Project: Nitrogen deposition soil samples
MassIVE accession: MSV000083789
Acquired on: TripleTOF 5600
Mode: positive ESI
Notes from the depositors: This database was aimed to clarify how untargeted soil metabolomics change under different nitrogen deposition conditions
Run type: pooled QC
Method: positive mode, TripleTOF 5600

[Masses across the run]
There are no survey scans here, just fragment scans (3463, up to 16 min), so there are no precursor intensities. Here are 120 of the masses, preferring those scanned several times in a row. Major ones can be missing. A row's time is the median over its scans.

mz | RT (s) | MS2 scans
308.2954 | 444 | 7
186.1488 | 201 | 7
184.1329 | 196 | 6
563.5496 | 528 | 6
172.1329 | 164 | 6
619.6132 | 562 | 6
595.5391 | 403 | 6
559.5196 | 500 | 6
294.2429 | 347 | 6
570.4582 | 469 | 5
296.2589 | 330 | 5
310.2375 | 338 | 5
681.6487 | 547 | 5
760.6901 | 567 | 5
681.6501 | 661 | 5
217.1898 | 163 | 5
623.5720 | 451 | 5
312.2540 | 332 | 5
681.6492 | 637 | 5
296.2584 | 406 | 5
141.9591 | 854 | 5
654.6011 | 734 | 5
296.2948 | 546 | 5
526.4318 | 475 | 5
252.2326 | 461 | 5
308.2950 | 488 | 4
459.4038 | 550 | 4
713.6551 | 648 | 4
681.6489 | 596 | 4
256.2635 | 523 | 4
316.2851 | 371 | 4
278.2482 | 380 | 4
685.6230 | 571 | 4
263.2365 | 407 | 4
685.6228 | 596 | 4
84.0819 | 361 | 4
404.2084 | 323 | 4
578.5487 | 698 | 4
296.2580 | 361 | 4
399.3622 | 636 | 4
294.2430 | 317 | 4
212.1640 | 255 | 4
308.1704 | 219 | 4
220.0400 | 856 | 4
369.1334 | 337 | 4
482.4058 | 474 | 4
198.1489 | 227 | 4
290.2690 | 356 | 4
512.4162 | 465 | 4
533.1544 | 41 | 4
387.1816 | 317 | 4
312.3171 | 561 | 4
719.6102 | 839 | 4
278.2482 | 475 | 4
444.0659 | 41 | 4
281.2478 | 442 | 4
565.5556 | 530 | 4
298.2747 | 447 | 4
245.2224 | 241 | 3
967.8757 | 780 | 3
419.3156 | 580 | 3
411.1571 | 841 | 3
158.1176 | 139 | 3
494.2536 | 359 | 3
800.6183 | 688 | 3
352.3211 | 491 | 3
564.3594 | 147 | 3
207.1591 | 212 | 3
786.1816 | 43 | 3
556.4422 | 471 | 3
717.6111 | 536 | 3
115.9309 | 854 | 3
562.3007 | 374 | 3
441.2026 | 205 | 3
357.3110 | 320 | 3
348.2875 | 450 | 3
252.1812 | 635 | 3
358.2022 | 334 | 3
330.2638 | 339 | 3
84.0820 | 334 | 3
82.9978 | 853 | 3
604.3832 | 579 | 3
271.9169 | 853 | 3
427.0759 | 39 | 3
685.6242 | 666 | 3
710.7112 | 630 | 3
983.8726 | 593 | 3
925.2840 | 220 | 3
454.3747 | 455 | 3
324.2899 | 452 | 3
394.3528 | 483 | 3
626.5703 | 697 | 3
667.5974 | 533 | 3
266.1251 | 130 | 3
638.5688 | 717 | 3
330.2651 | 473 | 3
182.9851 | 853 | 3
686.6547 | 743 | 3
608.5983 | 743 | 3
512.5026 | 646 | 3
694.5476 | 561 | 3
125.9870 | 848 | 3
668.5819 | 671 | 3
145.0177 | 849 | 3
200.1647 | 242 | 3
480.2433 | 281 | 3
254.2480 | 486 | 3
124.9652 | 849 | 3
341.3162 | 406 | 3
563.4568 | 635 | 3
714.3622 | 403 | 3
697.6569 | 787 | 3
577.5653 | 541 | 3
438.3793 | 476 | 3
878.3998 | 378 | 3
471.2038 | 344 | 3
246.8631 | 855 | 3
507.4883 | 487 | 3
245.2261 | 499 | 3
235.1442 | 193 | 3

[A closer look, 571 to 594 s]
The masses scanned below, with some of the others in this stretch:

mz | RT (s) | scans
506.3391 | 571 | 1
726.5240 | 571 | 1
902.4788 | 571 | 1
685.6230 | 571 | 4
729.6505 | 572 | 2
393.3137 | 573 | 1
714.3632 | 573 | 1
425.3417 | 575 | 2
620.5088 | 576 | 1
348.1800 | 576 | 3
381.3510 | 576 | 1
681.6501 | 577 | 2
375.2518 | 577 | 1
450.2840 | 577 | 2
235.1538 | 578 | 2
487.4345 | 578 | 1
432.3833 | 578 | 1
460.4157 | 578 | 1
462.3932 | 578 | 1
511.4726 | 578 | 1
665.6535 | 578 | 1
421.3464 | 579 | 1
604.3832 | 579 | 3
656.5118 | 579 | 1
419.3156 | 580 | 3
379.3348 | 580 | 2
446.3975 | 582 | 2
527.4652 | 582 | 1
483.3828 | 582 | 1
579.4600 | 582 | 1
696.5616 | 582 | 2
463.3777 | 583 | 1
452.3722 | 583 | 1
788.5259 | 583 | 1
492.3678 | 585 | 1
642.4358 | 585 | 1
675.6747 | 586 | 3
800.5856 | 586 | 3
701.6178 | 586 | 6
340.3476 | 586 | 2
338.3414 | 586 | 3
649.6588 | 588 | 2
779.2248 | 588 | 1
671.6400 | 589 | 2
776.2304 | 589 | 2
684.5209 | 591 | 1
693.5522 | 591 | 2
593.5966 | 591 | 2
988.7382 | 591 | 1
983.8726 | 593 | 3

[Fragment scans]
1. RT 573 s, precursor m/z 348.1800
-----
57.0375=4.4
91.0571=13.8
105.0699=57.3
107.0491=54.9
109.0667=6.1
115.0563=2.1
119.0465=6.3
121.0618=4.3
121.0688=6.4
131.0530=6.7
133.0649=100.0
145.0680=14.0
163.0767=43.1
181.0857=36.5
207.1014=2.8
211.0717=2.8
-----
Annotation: Likely formula C19H22O5 ([M+NH4]+, ion C19H26NO5+). Estimated probability 0.74.
Annotated peaks:
- 181.0857 C10H13O3+
- 163.0767 C10H11O2+
- 133.0649 C9H9O+
- 107.0491 C7H7O+
- 105.0699 C8H9+
Chance of each structure for C19H22O5 [M+NH4]+:
- OCC(O)COc1ccc(Cc2ccc(OCC3CO3)cc2)cc1: 0.18
- OCC(O)COc1ccccc1Cc1ccccc1OCC1CO1: 0.06
- OCC(O)COc1ccccc1Cc1ccc(OCC2CO2)cc1: 0.05
- none of these: 0.71

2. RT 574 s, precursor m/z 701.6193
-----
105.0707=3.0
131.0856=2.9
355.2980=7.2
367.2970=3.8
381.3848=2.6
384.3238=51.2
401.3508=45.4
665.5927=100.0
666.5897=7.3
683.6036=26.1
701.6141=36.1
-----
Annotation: Best ion formula, uncertain: C44H81N2O4+. Estimated probability 0.83. Class: Fatty Acyls.
Annotated peaks:
- 701.6141 C44H81N2O4+ (precursor)
- 683.6036 C44H79N2O3+ (H2O lost)

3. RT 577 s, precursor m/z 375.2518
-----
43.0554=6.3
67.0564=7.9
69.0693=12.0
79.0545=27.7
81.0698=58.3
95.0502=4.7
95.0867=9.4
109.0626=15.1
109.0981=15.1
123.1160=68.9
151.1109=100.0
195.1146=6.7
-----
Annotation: Composition C23H35O4+; not identified further. Estimated probability 0.98.
Annotated peaks:
- 151.1109 C10H15O+
- 123.1160 C9H15+
- 95.0867 C7H11+
- 95.0502 C6H7O+
- 81.0698 C6H9+
- 79.0545 C6H7+
- 69.0693 C5H9+
- 43.0554 C3H7+

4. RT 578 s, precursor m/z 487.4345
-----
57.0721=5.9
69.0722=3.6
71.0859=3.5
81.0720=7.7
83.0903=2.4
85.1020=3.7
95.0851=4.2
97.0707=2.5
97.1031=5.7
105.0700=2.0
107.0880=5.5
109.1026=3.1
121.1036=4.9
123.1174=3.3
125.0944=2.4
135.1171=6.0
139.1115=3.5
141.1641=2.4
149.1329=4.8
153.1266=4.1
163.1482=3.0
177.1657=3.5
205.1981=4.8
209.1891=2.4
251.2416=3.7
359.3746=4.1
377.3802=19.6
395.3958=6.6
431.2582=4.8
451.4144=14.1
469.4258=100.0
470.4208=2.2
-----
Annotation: Probably MG 26:0;O, C29H58O5, as [M+H]+. Estimated probability 0.82.
Annotated peaks:
- 469.4258 C29H57O4+ (H2O lost)
- 451.4144 C29H55O3+ (2 H2O lost)
- 377.3802 C26H49O+
- 153.1266 C10H17O+
- 149.1329 C11H17+
- 135.1171 C10H15+
- 95.0851 C7H11+

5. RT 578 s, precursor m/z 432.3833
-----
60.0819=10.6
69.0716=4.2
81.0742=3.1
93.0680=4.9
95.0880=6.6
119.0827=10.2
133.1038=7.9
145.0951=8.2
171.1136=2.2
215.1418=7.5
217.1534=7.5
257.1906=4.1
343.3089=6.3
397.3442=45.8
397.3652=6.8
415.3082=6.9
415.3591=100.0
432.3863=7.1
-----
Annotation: Likely formula C28H46O2 ([M+NH4]+, ion C28H50NO2+). Estimated probability 0.71.
Annotated peaks:
- 432.3863 C28H50NO2+ (precursor)
- 415.3591 C28H47O2+ (NH3 lost)
- 397.3442 C28H45O+ (H2O + NH3 lost)
- 215.1418 C15H19O+

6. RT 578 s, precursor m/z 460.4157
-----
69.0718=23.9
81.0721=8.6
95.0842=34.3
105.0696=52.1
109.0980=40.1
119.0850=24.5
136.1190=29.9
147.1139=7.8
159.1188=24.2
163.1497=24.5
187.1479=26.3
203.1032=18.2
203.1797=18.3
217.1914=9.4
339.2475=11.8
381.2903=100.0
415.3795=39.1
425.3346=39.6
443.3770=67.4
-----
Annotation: Best ion formula, uncertain: C30H54NO2+.

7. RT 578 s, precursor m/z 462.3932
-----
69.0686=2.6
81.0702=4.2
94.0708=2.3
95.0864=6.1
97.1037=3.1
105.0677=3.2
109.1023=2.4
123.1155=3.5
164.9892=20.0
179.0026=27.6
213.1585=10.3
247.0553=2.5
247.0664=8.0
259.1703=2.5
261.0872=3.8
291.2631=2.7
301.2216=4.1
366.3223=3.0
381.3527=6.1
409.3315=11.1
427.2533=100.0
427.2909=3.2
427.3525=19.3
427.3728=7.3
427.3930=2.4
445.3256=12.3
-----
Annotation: Best ion formula, uncertain: C29H52NO3+. This ion alone may not settle the call. Much of the strong signal is not assigned to this ion.

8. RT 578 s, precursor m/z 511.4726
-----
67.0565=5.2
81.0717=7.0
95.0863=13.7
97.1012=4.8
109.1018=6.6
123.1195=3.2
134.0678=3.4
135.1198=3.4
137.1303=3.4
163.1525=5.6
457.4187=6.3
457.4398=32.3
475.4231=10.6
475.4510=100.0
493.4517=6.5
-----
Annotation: Best ion formula, uncertain: C32H63O4+. Estimated probability 0.61.
Annotated peaks:
- 475.4510 C32H59O2+ (2 H2O lost)
- 457.4398 C32H57O+ (3 H2O lost)
- 109.1018 C8H13+
- 97.1012 C7H13+
- 95.0863 C7H11+

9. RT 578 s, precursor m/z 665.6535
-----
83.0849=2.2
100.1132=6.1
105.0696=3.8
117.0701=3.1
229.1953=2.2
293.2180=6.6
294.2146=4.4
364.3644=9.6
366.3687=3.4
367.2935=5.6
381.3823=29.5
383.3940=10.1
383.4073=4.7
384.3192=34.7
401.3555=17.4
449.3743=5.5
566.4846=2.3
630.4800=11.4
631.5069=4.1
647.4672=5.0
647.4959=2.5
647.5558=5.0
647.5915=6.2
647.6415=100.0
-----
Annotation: Likely formula C42H84N2O3 ([M+H]+, ion C42H85N2O3+). A better scan would help confirm this. Estimated probability 0.93.
Annotated peaks:
- 647.6415 C42H83N2O2+ (H2O lost)
- 381.3823 C24H49N2O+
- 100.1132 C6H14N+
Chance of each structure for C42H84N2O3 [M+H]+:
- CCCCCCCCCCCCCCCCCC(=O)NCCCCCCNC(=O)CCCCCCCCCCC(O)CCCCCC (in silico): 0.15
- CCCCCCCCCCCCCCCCCC(=O)NCCCCCCNC(=O)CC(O)CCCCCCCCCCCCCCC (in silico): 0.03
- none of these: 0.82

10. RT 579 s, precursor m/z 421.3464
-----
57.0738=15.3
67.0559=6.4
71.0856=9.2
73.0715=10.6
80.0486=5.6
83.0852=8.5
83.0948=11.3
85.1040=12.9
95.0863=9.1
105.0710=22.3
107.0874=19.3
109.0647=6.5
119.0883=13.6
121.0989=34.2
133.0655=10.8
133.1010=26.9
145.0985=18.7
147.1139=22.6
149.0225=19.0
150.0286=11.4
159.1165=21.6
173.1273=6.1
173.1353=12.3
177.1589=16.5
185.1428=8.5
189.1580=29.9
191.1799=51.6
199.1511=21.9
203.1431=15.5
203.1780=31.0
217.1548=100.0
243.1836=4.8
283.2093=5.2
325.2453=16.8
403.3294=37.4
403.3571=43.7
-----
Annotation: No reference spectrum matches. No formula scored well. Fragments with one fitting formula: 133.1010 C10H13+, 105.0710 C8H9+, 95.0863 C7H11+, 83.0852 C6H11+, 71.0856 C5H11+.

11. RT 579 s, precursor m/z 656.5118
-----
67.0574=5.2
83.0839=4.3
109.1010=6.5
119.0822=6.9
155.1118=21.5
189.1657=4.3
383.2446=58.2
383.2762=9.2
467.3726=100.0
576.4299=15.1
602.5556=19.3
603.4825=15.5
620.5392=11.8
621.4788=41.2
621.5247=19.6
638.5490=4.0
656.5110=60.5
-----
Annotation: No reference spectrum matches. No formula scored well. Mass differences fit H2O + NH3 to 621.4788, HCl to 620.5392. Fragments with one fitting formula: 109.1010 C8H13+.

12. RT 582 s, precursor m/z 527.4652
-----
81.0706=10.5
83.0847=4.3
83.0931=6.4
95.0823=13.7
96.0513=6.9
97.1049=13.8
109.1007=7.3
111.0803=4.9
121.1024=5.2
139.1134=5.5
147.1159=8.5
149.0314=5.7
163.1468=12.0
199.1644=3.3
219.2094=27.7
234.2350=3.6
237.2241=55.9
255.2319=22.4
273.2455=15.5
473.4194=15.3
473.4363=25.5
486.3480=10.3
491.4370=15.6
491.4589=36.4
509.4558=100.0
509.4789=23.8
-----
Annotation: Composition C32H63O5+; not identified further. Estimated probability 0.91.
Annotated peaks:
- 509.4558 C32H61O4+ (H2O lost)
- 473.4363 C32H57O2+ (3 H2O lost)
- 473.4194 C28H57O5+ (C4H6 lost)
- 255.2319 C16H31O2+
- 219.2094 C16H27+
- 147.1159 C11H15+
- 121.1024 C9H13+
- 111.0803 C7H11O+
- 109.1007 C8H13+
- 83.0847 C6H11+
- 81.0706 C6H9+

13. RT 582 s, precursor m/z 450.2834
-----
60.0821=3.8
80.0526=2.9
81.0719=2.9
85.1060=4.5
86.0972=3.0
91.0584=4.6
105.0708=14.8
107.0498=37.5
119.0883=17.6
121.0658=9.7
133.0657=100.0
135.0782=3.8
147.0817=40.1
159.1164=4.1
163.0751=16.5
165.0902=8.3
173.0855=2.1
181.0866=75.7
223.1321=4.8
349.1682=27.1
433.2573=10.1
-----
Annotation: Likely formula C25H36O6 ([M+NH4]+, ion C25H40NO6+). Estimated probability 0.98. Class: Benzene and substituted derivatives.
Annotated peaks:
- 433.2573 C25H37O6+ (NH3 lost)
- 223.1321 C13H19O3+
- 181.0866 C10H13O3+
- 165.0902 C10H13O2+
- 163.0751 C10H11O2+
- 159.1164 C12H15+
- 147.0817 C10H11O+
- 133.0657 C9H9O+
- 121.0658 C8H9O+
- 107.0498 C7H7O+
- 105.0708 C8H9+

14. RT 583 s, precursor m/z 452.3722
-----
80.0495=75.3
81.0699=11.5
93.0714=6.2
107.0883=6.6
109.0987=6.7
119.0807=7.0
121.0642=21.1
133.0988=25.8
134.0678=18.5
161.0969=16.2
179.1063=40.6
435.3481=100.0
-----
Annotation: Composition C27H50NO4+; not identified further. Estimated probability 0.92.
Annotated peaks:
- 435.3481 C27H47O4+ (NH3 lost)
- 179.1063 C11H15O2+
- 161.0969 C11H13O+
- 121.0642 C8H9O+
- 81.0699 C6H9+

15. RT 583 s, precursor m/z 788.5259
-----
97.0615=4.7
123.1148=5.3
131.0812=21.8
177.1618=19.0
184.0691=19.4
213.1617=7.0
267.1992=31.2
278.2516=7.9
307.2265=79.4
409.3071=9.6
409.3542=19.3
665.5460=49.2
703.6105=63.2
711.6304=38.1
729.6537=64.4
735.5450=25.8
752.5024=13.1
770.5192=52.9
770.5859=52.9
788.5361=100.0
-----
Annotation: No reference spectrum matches. No formula scored well. Mass differences fit H2O to 770.5192, 2 H2O to 752.5024. Fragments with one fitting formula: 131.0812 C5H11N2O2+.

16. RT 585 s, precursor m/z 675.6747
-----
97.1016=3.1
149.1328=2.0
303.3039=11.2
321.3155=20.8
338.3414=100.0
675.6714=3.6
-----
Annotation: Composition C44H87N2O2+; not identified further. Estimated probability 0.98.
Annotated peaks:
- 675.6714 C44H87N2O2+ (precursor)
- 338.3414 C22H44NO+
- 321.3155 C22H41O+
- 303.3039 C22H39+

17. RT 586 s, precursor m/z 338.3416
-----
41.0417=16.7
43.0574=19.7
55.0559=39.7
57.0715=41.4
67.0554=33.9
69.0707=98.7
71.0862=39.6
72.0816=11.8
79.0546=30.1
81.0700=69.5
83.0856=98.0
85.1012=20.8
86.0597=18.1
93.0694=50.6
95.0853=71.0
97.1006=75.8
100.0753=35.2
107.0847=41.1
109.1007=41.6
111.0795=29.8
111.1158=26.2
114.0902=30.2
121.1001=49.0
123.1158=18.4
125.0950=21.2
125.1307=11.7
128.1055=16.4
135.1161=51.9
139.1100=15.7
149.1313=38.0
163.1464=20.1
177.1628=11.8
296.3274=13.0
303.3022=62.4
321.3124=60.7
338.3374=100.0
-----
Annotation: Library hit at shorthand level: FA 22:1 amide | C22H43NO | [M+H]+. Double-bond position and branching are not determined. Belongs to fatty acid amide.
Annotated peaks:
- 177.1628 C13H21+
- 149.1313 C11H17+
- 135.1161 C10H15+
- 125.0950 C8H13O+
- 123.1158 C9H15+
- 121.1001 C9H13+
- 114.0902 C6H12NO+
- 111.1158 C8H15+
- 111.0795 C7H11O+
- 109.1007 C8H13+
- 107.0847 C8H11+
- 100.0753 C5H10NO+
- 97.1006 C7H13+
- 95.0853 C7H11+
- 93.0694 C7H9+
- 86.0597 C4H8NO+
- 85.1012 C6H13+
- 83.0856 C6H11+
- 81.0700 C6H9+
- 79.0546 C6H7+
- 71.0862 C5H11+
- 69.0707 C5H9+
- 67.0554 C5H7+

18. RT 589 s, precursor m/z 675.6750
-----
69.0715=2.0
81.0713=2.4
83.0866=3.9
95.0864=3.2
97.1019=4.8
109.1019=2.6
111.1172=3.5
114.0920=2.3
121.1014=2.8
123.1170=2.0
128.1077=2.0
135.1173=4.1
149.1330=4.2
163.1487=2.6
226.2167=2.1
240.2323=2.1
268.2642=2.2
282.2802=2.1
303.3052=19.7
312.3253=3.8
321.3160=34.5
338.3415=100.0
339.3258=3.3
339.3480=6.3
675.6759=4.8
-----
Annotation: Comes out with scan 17, and together they fit one molecule, C22H43NO, as [M+H]+ there and [2M+H]+ here. So this ion is probably C44H87N2O2+.
Annotated peaks:
- 675.6759 C44H87N2O2+ (precursor)
- 338.3415 C22H44NO+
- 321.3160 C22H41O+
- 303.3052 C22H39+
- 149.1330 C11H17+
- 135.1173 C10H15+
- 97.1019 C7H13+

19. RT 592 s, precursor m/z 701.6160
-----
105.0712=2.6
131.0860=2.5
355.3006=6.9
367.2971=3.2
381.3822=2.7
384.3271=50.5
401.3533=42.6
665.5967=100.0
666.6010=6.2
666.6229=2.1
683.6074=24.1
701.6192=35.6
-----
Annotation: Tentatively CCCCCCC(O)CCCCCCCCCCC(=O)NCc1cccc(CNC(=O)CCCCCCCCCCC(O)CCCCCC)c1 or a related isomer (C44H80N2O4, [M+H]+). Estimated probability 0.55. Class: Fatty Acyls.
Annotated peaks:
- 701.6192 C44H81N2O4+ (precursor)
- 683.6074 C44H79N2O3+ (H2O lost)
- 665.5967 C44H77N2O2+ (2 H2O lost)
- 401.3533 C26H45N2O+
- 384.3271 C26H42NO+
- 355.3006 C25H39O+

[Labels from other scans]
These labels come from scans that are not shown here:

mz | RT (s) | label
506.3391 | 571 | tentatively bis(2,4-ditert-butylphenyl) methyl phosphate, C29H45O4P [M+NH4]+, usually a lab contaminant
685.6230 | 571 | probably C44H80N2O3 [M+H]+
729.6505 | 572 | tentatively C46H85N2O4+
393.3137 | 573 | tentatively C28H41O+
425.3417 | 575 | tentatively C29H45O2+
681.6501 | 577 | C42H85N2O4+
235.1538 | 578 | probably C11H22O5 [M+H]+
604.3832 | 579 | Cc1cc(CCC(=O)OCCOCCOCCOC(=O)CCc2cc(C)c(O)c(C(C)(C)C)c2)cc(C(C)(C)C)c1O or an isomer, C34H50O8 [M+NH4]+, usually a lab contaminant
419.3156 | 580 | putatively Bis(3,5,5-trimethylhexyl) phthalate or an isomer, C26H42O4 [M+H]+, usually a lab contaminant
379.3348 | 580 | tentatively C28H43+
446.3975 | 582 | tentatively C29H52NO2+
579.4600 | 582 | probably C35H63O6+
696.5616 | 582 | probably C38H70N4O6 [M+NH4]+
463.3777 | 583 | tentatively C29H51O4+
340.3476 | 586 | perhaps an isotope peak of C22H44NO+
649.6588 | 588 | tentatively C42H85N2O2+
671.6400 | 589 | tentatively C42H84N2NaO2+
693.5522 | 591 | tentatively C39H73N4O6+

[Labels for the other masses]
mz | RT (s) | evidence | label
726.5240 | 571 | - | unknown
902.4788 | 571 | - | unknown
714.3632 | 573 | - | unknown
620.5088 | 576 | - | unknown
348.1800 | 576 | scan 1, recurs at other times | probably C19H22O5 [M+NH4]+ (perhaps background, or a peak's tail)
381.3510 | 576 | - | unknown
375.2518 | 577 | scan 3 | C23H35O4+
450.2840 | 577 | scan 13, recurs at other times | probably C25H36O6 [M+NH4]+ (perhaps background, or a peak's tail)
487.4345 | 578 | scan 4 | likely MG 26:0;O, C29H58O5 [M+H]+
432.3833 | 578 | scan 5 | probably C28H46O2 [M+NH4]+
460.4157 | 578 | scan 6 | tentatively C30H54NO2+
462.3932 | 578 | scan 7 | tentatively C29H52NO3+ (the spectrum may be mixed)
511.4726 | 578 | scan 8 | tentatively C32H63O4+
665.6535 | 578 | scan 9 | probably C42H84N2O3 [M+H]+
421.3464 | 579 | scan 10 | unknown
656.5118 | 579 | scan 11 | unknown
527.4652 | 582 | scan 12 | C32H63O5+
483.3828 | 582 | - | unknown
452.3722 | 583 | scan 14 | C27H50NO4+
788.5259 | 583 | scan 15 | unknown
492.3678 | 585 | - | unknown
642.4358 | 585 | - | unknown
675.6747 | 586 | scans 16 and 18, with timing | probably [2M+H]+ of the molecule that gives 338.3414 (putatively FA 22:1 amide), usually a lab contaminant
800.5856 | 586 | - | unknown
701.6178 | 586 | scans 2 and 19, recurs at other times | tentatively CCCCCCC(O)CCCCCCCCCCC(=O)NCc1cccc(CNC(=O)CCCCCCCCCCC(O)CCCCCC)c1 or an isomer, C44H80N2O4 [M+H]+, usually a lab contaminant (perhaps background, or a peak's tail)
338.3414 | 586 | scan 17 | putatively FA 22:1 amide, C22H43NO [M+H]+, usually a lab contaminant
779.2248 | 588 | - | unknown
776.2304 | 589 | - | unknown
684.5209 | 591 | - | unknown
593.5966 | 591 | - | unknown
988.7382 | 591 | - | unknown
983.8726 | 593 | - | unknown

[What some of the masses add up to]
- At 586 s, 2 masses probably come from one molecule, putatively FA 22:1 amide (C22H43NO), usually a lab contaminant: 338.3414 [M+H]+ and 675.6747 [2M+H]+.